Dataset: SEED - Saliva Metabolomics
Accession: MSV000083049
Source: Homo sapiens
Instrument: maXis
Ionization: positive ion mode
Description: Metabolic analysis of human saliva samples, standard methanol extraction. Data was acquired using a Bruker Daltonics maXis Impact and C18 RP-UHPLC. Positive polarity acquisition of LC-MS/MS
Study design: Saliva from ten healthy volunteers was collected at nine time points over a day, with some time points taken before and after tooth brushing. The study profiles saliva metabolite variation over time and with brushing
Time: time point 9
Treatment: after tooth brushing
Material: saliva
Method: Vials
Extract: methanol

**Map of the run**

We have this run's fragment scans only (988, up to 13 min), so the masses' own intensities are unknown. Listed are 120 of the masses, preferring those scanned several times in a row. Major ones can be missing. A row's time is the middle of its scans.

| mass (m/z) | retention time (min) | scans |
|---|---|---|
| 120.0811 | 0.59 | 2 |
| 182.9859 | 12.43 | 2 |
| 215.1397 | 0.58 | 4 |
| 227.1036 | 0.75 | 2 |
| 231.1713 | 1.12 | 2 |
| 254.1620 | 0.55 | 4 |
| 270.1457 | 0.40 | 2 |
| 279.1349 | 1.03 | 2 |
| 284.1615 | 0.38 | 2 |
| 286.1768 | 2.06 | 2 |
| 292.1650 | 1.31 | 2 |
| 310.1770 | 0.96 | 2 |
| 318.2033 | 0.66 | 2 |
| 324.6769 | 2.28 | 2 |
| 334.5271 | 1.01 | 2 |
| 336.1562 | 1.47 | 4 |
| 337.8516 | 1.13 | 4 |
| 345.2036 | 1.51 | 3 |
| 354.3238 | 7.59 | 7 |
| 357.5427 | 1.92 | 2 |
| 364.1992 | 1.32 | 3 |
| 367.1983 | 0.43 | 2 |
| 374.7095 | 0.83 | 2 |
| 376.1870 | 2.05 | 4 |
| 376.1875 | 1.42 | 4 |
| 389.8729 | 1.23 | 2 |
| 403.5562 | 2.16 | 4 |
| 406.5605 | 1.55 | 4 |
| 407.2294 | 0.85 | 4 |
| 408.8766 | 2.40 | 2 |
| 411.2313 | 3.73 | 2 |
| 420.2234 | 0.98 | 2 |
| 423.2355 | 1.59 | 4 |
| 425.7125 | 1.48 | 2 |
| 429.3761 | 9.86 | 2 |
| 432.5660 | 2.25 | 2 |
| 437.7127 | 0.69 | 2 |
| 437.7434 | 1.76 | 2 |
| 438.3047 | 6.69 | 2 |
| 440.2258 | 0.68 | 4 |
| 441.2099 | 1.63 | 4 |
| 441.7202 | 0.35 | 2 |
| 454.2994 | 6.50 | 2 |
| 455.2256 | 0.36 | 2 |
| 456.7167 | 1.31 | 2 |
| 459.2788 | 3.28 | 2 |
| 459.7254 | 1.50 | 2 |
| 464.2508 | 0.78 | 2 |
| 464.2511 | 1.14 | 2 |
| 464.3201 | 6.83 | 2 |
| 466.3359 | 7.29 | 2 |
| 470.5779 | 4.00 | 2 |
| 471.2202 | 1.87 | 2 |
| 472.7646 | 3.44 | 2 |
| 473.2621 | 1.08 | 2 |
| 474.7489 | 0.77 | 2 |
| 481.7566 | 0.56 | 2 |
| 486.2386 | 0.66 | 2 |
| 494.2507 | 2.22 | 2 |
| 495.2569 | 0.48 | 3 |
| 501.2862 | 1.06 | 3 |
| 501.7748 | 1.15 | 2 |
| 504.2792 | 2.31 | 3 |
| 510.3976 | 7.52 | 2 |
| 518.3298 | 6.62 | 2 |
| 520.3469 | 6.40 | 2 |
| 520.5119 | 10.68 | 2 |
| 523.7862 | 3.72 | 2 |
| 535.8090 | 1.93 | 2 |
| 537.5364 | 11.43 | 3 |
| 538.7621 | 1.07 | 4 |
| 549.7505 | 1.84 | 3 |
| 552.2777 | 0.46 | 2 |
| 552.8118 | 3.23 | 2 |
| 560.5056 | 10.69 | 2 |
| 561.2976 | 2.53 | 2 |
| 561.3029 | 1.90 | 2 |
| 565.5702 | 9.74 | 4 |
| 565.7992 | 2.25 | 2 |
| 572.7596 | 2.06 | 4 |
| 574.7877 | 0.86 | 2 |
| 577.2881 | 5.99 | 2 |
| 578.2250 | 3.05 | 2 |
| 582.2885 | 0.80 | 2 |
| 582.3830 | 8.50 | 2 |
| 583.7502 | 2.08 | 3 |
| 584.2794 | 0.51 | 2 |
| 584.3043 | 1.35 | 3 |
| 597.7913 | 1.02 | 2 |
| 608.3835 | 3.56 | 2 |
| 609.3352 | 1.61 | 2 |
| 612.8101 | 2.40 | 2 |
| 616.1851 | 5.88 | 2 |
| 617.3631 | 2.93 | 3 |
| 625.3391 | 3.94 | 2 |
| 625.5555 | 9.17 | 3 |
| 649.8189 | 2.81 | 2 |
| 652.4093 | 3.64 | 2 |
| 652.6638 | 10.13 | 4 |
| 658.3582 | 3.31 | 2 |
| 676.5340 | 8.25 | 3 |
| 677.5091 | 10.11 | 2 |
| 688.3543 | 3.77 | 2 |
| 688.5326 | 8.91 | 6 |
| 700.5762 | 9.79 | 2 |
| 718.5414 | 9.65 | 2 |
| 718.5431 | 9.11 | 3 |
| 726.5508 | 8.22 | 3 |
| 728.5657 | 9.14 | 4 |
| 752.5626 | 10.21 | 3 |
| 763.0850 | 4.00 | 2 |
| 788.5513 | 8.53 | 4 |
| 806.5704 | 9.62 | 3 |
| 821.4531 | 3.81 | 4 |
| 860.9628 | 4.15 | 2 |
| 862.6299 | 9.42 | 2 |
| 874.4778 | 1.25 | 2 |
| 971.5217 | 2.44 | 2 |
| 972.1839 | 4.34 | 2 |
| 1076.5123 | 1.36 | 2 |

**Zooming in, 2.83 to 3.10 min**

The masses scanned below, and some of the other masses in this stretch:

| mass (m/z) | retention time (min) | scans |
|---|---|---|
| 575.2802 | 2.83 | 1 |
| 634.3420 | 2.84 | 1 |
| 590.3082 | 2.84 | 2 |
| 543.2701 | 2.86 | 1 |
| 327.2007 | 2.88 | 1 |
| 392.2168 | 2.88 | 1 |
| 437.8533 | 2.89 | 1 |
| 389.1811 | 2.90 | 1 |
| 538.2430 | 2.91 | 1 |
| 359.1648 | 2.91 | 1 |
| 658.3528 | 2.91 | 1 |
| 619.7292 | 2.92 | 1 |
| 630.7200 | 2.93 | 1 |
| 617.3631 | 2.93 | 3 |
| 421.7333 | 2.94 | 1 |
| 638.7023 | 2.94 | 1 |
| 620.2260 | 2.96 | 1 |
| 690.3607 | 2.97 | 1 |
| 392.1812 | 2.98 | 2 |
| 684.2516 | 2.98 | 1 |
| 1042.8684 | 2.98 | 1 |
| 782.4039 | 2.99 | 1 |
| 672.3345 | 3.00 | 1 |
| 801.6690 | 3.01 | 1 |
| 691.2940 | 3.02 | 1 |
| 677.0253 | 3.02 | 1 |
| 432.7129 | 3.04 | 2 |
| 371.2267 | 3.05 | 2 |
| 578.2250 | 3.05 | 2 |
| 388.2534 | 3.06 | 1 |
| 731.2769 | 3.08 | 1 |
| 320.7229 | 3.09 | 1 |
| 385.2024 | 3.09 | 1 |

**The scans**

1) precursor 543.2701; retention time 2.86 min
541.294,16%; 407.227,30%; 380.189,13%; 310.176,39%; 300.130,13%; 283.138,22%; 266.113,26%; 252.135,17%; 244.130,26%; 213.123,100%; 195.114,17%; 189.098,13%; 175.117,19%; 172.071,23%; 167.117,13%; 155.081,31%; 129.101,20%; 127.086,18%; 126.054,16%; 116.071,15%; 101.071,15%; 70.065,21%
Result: Fragments with one fitting formula: 116.071 C5H10NO2+, 101.071 C4H9N2O+, 70.065 C4H8N+. Often a marker: 70.065 (proline immonium); isomers are possible.

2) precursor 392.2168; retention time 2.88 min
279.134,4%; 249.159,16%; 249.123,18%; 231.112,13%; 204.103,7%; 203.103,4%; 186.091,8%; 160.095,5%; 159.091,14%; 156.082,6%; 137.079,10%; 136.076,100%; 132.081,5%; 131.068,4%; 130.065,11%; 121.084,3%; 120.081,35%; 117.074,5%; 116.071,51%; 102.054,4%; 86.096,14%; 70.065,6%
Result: Tentatively Tyr-Ile-Pro, CCC(C)C(NC(=O)C(N)Cc1ccc(O)cc1)C(=O)N1CCCC1C(=O)O or a related isomer (C20H29N3O5, [M+H]+). Class: Carboxylic acids and derivatives.
Assigned peaks:
  70.065 C4H8N+
  86.096 C5H12N+
  116.071 C5H10NO2+
  120.081 C8H10N+
  130.065 C9H8N+
  132.081 C9H10N+
  136.076 C8H10NO+
  156.082 C11H10N+
  159.091 C10H11N2+
  186.091 C12H12NO+
  203.103 C8H15N2O4+
  204.103 C12H14NO2+
  231.112 C13H15N2O2+
  249.123 C13H17N2O3+
  249.159 C14H21N2O2+
Ranked candidates for C20H29N3O5 [M+H]+:
  Tyr-Ile-Pro, CCC(C)C(NC(=O)C(N)Cc1ccc(O)cc1)C(=O)N1CCCC1C(=O)O (15%)
  Leu-Tyr-Pro, CC(C)CC(N)C(=O)NC(Cc1ccc(O)cc1)C(=O)N1CCCC1C(=O)O (12%)
  Tyr-Leu-Pro, CC(C)CC(NC(=O)C(N)Cc1ccc(O)cc1)C(=O)N1CCCC1C(=O)O (8%)
  Ile-Tyr-Pro, CCC(C)C(N)C(=O)NC(Cc1ccc(O)cc1)C(=O)N1CCCC1C(=O)O (4%)
  something else (61%)

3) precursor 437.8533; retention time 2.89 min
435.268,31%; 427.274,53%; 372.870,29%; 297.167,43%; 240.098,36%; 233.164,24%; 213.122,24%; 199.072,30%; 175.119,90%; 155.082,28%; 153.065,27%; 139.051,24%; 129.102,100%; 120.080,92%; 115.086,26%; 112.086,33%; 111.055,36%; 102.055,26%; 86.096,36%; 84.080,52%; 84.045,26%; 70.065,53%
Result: Fragments with one fitting formula: 115.086 C5H11N2O+, 102.055 C4H8NO2+, 86.096 C5H12N+, 84.080 C5H10N+, 70.065 C4H8N+. Often a marker: 86.096 (leucine or isoleucine immonium), 84.080 (lysine or pipecolate immonium), 70.065 (proline immonium); isomers are possible.

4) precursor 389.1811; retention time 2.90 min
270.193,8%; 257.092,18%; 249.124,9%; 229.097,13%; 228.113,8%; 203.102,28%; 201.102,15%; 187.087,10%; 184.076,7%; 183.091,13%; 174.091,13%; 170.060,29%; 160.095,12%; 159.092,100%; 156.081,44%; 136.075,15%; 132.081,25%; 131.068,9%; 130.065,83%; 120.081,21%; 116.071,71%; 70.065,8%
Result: [M+H]+ of C19H24N4O5; probably NC(Cc1c[nH]c2ccccc12)C(=O)NC(CO)C(=O)N1CCCC1C(=O)O or a near isomer. Class: Carboxylic acids and derivatives.
Assigned peaks:
  70.065 C4H8N+
  116.071 C5H10NO2+
  120.081 C8H10N+
  130.065 C9H8N+
  132.081 C9H10N+
  136.075 C8H10NO+
  156.081 C11H10N+
  159.092 C10H11N2+
  170.060 C11H8NO+
  174.091 C11H12NO+
  183.091 C12H11N2+
  184.076 C12H10NO+
  187.087 C11H11N2O+
  201.102 C12H13N2O+
  203.102 C8H15N2O4+
  228.113 C13H14N3O+
  229.097 C13H13N2O2+
  249.124 C13H17N2O3+

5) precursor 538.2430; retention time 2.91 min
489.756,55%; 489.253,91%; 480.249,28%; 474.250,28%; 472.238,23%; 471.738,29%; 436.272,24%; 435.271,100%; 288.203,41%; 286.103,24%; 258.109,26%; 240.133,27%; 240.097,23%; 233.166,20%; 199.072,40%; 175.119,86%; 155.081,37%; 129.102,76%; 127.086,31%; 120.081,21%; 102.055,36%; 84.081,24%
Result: Fragments with one fitting formula: 102.055 C4H8NO2+, 84.081 C5H10N+. Often a marker: 84.081 (lysine or pipecolate immonium); isomers are possible.

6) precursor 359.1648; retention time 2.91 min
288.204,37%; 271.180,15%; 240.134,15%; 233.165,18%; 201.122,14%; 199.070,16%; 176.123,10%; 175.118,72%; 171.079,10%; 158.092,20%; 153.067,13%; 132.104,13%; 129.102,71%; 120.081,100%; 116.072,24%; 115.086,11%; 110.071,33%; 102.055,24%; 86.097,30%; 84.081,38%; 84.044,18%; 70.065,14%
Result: Fragments with one fitting formula: 116.072 C5H10NO2+, 115.086 C5H11N2O+, 102.055 C4H8NO2+, 86.097 C5H12N+, 84.081 C5H10N+, 70.065 C4H8N+. Often a marker: 86.097 (leucine or isoleucine immonium), 84.081 (lysine or pipecolate immonium); isomers are possible.

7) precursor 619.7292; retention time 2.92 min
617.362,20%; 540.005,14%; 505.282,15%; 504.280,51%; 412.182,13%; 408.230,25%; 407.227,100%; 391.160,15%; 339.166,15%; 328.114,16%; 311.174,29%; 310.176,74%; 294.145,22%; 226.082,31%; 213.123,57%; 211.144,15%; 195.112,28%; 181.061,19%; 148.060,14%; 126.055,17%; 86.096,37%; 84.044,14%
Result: Fragments with one fitting formula: 86.096 C5H12N+. Often a marker: 86.096 (leucine or isoleucine immonium); isomers are possible.

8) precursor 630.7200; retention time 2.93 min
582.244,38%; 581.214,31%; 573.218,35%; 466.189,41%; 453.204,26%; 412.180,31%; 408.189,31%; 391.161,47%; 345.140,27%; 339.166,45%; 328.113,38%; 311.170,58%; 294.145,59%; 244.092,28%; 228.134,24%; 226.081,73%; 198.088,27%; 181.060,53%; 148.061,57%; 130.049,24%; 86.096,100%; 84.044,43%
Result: Fragments with one fitting formula: 86.096 C5H12N+. Often a marker: 86.096 (leucine or isoleucine immonium); isomers are possible.

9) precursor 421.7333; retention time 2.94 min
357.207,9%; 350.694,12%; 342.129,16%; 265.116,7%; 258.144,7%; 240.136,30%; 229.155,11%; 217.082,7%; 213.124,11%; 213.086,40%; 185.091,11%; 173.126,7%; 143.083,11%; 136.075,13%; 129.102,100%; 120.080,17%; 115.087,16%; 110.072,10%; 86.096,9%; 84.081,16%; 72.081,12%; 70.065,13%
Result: Fragments with one fitting formula: 115.087 C5H11N2O+, 86.096 C5H12N+, 84.081 C5H10N+, 72.081 C4H10N+, 70.065 C4H8N+. Often a marker: 84.081 (lysine or pipecolate immonium); isomers are possible.

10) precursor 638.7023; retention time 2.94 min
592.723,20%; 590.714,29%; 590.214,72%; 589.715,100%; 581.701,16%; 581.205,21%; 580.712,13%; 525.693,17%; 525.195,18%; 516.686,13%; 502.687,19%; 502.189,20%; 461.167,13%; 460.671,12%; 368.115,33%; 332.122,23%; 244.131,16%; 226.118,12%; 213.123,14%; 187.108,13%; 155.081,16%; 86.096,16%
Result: Fragments with one fitting formula: 86.096 C5H12N+. Often a marker: 86.096 (leucine or isoleucine immonium); isomers are possible.

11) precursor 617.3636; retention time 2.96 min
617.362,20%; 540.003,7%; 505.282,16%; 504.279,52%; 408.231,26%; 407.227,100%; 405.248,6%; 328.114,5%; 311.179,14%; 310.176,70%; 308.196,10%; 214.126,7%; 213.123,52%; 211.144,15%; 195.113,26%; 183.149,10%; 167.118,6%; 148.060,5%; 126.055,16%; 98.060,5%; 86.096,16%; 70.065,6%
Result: Fragments with one fitting formula: 86.096 C5H12N+, 70.065 C4H8N+. Often a marker: 86.096 (leucine or isoleucine immonium); isomers are possible.

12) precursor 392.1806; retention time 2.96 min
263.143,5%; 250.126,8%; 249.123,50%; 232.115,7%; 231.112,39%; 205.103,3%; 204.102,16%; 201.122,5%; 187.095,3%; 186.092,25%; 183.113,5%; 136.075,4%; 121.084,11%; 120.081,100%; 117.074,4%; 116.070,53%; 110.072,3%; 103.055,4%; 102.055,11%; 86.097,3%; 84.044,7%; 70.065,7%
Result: [M+H]+ of C19H25N3O6; probably Glu-Phe-Pro, NC(CCC(=O)O)C(=O)NC(Cc1ccccc1)C(=O)N1CCCC1C(=O)O or a near isomer. Class: Carboxylic acids and derivatives.
Assigned peaks:
  70.065 C4H8N+
  84.044 C4H6NO+
  102.055 C4H8NO2+
  116.070 C5H10NO2+
  120.081 C8H10N+
  183.113 C9H15N2O2+
  186.092 C12H12NO+
  201.122 C9H17N2O3+
  204.102 C12H14NO2+
  231.112 C13H15N2O2+
  249.123 C13H17N2O3+

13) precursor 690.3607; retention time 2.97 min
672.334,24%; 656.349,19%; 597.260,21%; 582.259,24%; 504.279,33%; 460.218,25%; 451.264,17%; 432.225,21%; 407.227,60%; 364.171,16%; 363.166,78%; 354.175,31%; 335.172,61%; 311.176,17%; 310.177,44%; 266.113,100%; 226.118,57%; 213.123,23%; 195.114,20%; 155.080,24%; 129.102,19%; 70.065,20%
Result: Ranked ion formulas (unconfirmed): C35H52N3O11+, score 0.16. Fragments with one fitting formula: 70.065 C4H8N+. Often a marker: 70.065 (proline immonium); isomers are possible.

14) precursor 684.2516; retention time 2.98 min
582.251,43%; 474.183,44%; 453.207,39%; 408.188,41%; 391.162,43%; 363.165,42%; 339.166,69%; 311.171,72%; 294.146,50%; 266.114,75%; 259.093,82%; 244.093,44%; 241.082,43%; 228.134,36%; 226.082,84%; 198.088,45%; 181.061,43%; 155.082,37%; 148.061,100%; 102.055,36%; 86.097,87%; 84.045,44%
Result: Fragments with one fitting formula: 102.055 C4H8NO2+, 86.097 C5H12N+. Often a marker: 86.097 (leucine or isoleucine immonium); isomers are possible.

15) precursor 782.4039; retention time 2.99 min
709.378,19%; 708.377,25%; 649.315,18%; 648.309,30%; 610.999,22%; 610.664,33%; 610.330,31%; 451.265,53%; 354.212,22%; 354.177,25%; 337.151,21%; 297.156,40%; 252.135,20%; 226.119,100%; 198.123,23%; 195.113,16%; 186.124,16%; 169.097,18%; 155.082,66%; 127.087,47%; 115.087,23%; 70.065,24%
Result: Fragments with one fitting formula: 115.087 C5H11N2O+, 70.065 C4H8N+. Often a marker: 70.065 (proline immonium); isomers are possible.

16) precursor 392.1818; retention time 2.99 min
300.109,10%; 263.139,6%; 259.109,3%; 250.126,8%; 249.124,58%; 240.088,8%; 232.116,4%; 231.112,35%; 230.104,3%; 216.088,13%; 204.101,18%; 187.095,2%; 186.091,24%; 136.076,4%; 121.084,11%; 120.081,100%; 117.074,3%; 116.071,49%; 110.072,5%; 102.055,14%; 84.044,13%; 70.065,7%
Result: [M+H]+ of C19H25N3O6; probably Glu-Phe-Pro, NC(CCC(=O)O)C(=O)NC(Cc1ccccc1)C(=O)N1CCCC1C(=O)O or a near isomer. Class: Carboxylic acids and derivatives.
Assigned peaks:
  70.065 C4H8N+
  84.044 C4H6NO+
  102.055 C4H8NO2+
  110.072 C5H8N3+
  116.071 C5H10NO2+
  120.081 C8H10N+
  136.076 C8H10NO+
  186.091 C12H12NO+
  204.101 C12H14NO2+
  216.088 C9H14NO5+
  231.112 C13H15N2O2+
  240.088 C11H14NO5+
  249.124 C13H17N2O3+
  263.139 C14H19N2O3+

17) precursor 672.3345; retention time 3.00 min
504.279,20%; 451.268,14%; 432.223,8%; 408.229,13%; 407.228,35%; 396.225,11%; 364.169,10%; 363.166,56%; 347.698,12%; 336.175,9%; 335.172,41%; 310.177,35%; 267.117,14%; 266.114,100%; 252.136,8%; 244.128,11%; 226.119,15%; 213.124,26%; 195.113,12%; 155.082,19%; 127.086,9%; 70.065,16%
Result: Fragments with one fitting formula: 70.065 C4H8N+. Often a marker: 70.065 (proline immonium); isomers are possible.

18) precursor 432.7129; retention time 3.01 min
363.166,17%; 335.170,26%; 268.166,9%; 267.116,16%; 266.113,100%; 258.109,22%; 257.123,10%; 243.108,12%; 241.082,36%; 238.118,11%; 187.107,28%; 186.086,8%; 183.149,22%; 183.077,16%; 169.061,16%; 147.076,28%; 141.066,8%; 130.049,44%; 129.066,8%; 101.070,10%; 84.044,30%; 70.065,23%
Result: Fragments with one fitting formula: 101.070 C4H9N2O+, 70.065 C4H8N+. Often a marker: 70.065 (proline immonium); isomers are possible.

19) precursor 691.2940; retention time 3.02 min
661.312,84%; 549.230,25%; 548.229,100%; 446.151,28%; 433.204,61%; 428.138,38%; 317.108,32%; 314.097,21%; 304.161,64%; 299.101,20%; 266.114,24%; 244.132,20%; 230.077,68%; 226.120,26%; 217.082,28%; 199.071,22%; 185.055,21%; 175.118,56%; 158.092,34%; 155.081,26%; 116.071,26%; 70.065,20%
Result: Fragments with one fitting formula: 116.071 C5H10NO2+, 70.065 C4H8N+. Often a marker: 70.065 (proline immonium); isomers are possible.

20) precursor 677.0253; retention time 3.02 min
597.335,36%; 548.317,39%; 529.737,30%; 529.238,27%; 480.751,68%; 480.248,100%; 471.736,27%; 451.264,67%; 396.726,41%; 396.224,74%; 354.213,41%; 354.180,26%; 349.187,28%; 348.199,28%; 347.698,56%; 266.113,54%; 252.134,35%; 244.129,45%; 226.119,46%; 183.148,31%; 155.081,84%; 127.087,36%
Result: No confident match or formula.

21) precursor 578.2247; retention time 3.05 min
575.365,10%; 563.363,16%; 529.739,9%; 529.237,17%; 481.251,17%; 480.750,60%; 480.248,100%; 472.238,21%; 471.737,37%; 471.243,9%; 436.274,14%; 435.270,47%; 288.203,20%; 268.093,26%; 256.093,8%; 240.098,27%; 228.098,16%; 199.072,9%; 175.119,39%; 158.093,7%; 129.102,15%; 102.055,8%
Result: Composition C27H33N5NaO8+; not identified further. This ion alone may not settle the call. Much of the strong signal is not assigned to this ion.

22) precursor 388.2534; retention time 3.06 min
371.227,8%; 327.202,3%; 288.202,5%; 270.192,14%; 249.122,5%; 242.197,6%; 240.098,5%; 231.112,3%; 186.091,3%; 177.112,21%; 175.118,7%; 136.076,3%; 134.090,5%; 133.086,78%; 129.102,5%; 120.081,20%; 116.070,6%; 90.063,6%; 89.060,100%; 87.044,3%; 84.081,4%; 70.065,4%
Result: Composition C16H38NO9+; not identified further. Class: Organooxygen compounds. A better scan would help confirm this.
Assigned peaks:
  89.060 C4H9O2+
  133.086 C6H13O3+
  177.112 C8H17O4+
  371.227 C16H35O9+

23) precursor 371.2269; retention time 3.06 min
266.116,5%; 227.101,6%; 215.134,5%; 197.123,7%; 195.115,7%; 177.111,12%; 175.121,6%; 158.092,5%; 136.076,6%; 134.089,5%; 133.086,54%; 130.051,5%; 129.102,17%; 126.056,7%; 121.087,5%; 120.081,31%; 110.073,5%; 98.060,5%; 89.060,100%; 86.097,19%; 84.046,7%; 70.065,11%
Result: Fragments with one fitting formula: 89.060 C4H9O2+, 86.097 C5H12N+, 84.046 C4H6NO+, 70.065 C4H8N+. Often a marker: 89.060 (polyethylene glycol unit), 86.097 (leucine or isoleucine immonium); isomers are possible.

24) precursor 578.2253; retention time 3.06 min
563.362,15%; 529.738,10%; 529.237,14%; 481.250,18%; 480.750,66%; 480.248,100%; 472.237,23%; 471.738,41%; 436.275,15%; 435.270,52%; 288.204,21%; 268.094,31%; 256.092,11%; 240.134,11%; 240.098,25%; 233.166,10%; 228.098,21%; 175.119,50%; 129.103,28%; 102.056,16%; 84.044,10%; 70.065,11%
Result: Losses from the precursor: H3PO4 to 480.248. Fragments with one fitting formula: 102.056 C4H8NO2+, 70.065 C4H8N+.

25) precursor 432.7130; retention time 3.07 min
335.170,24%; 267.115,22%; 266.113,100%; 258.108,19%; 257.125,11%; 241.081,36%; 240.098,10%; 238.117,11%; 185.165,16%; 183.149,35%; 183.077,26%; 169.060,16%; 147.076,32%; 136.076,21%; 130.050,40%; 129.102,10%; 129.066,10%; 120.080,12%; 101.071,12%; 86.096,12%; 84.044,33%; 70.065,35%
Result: Fragments with one fitting formula: 101.071 C4H9N2O+, 86.096 C5H12N+, 70.065 C4H8N+. Often a marker: 70.065 (proline immonium); isomers are possible.

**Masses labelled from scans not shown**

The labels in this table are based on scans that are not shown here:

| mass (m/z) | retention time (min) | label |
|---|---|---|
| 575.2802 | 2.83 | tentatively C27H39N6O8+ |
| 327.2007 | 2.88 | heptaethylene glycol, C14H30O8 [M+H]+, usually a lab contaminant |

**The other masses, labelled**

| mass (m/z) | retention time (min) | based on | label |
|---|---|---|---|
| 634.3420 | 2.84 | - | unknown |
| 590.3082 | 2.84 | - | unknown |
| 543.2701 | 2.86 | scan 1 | unknown |
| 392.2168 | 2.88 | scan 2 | tentatively Tyr-Ile-Pro or an isomer, C20H29N3O5 [M+H]+ |
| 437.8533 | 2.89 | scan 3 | unknown |
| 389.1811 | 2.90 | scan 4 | likely NC(Cc1c[nH]c2ccccc12)C(=O)NC(CO)C(=O)N1CCCC1C(=O)O or an isomer, C19H24N4O5 [M+H]+ |
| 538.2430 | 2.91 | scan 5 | unknown |
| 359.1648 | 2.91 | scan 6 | unknown |
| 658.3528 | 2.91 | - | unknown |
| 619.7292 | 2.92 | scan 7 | unknown |
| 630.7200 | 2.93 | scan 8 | unknown |
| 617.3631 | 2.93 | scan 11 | unknown |
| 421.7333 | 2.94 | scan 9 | unknown |
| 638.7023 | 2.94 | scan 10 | unknown |
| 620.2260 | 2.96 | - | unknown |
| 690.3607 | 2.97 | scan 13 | unknown |
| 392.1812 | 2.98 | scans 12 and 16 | likely Glu-Phe-Pro or an isomer, C19H25N3O6 [M+H]+ |
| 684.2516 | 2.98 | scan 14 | unknown |
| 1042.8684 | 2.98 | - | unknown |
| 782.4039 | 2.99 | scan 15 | unknown |
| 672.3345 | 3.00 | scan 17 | unknown |
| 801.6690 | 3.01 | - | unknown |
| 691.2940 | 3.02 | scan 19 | unknown |
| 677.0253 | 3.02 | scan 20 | unknown |
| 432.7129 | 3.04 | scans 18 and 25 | unknown |
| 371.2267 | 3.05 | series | likely a PEG-type polymer or detergent, in a series 44.026 Da apart in neutral mass |
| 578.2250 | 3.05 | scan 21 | probably C27H33N5NaO8+ (the spectrum may be mixed) |
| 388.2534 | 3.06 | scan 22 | probably C16H38NO9+ |
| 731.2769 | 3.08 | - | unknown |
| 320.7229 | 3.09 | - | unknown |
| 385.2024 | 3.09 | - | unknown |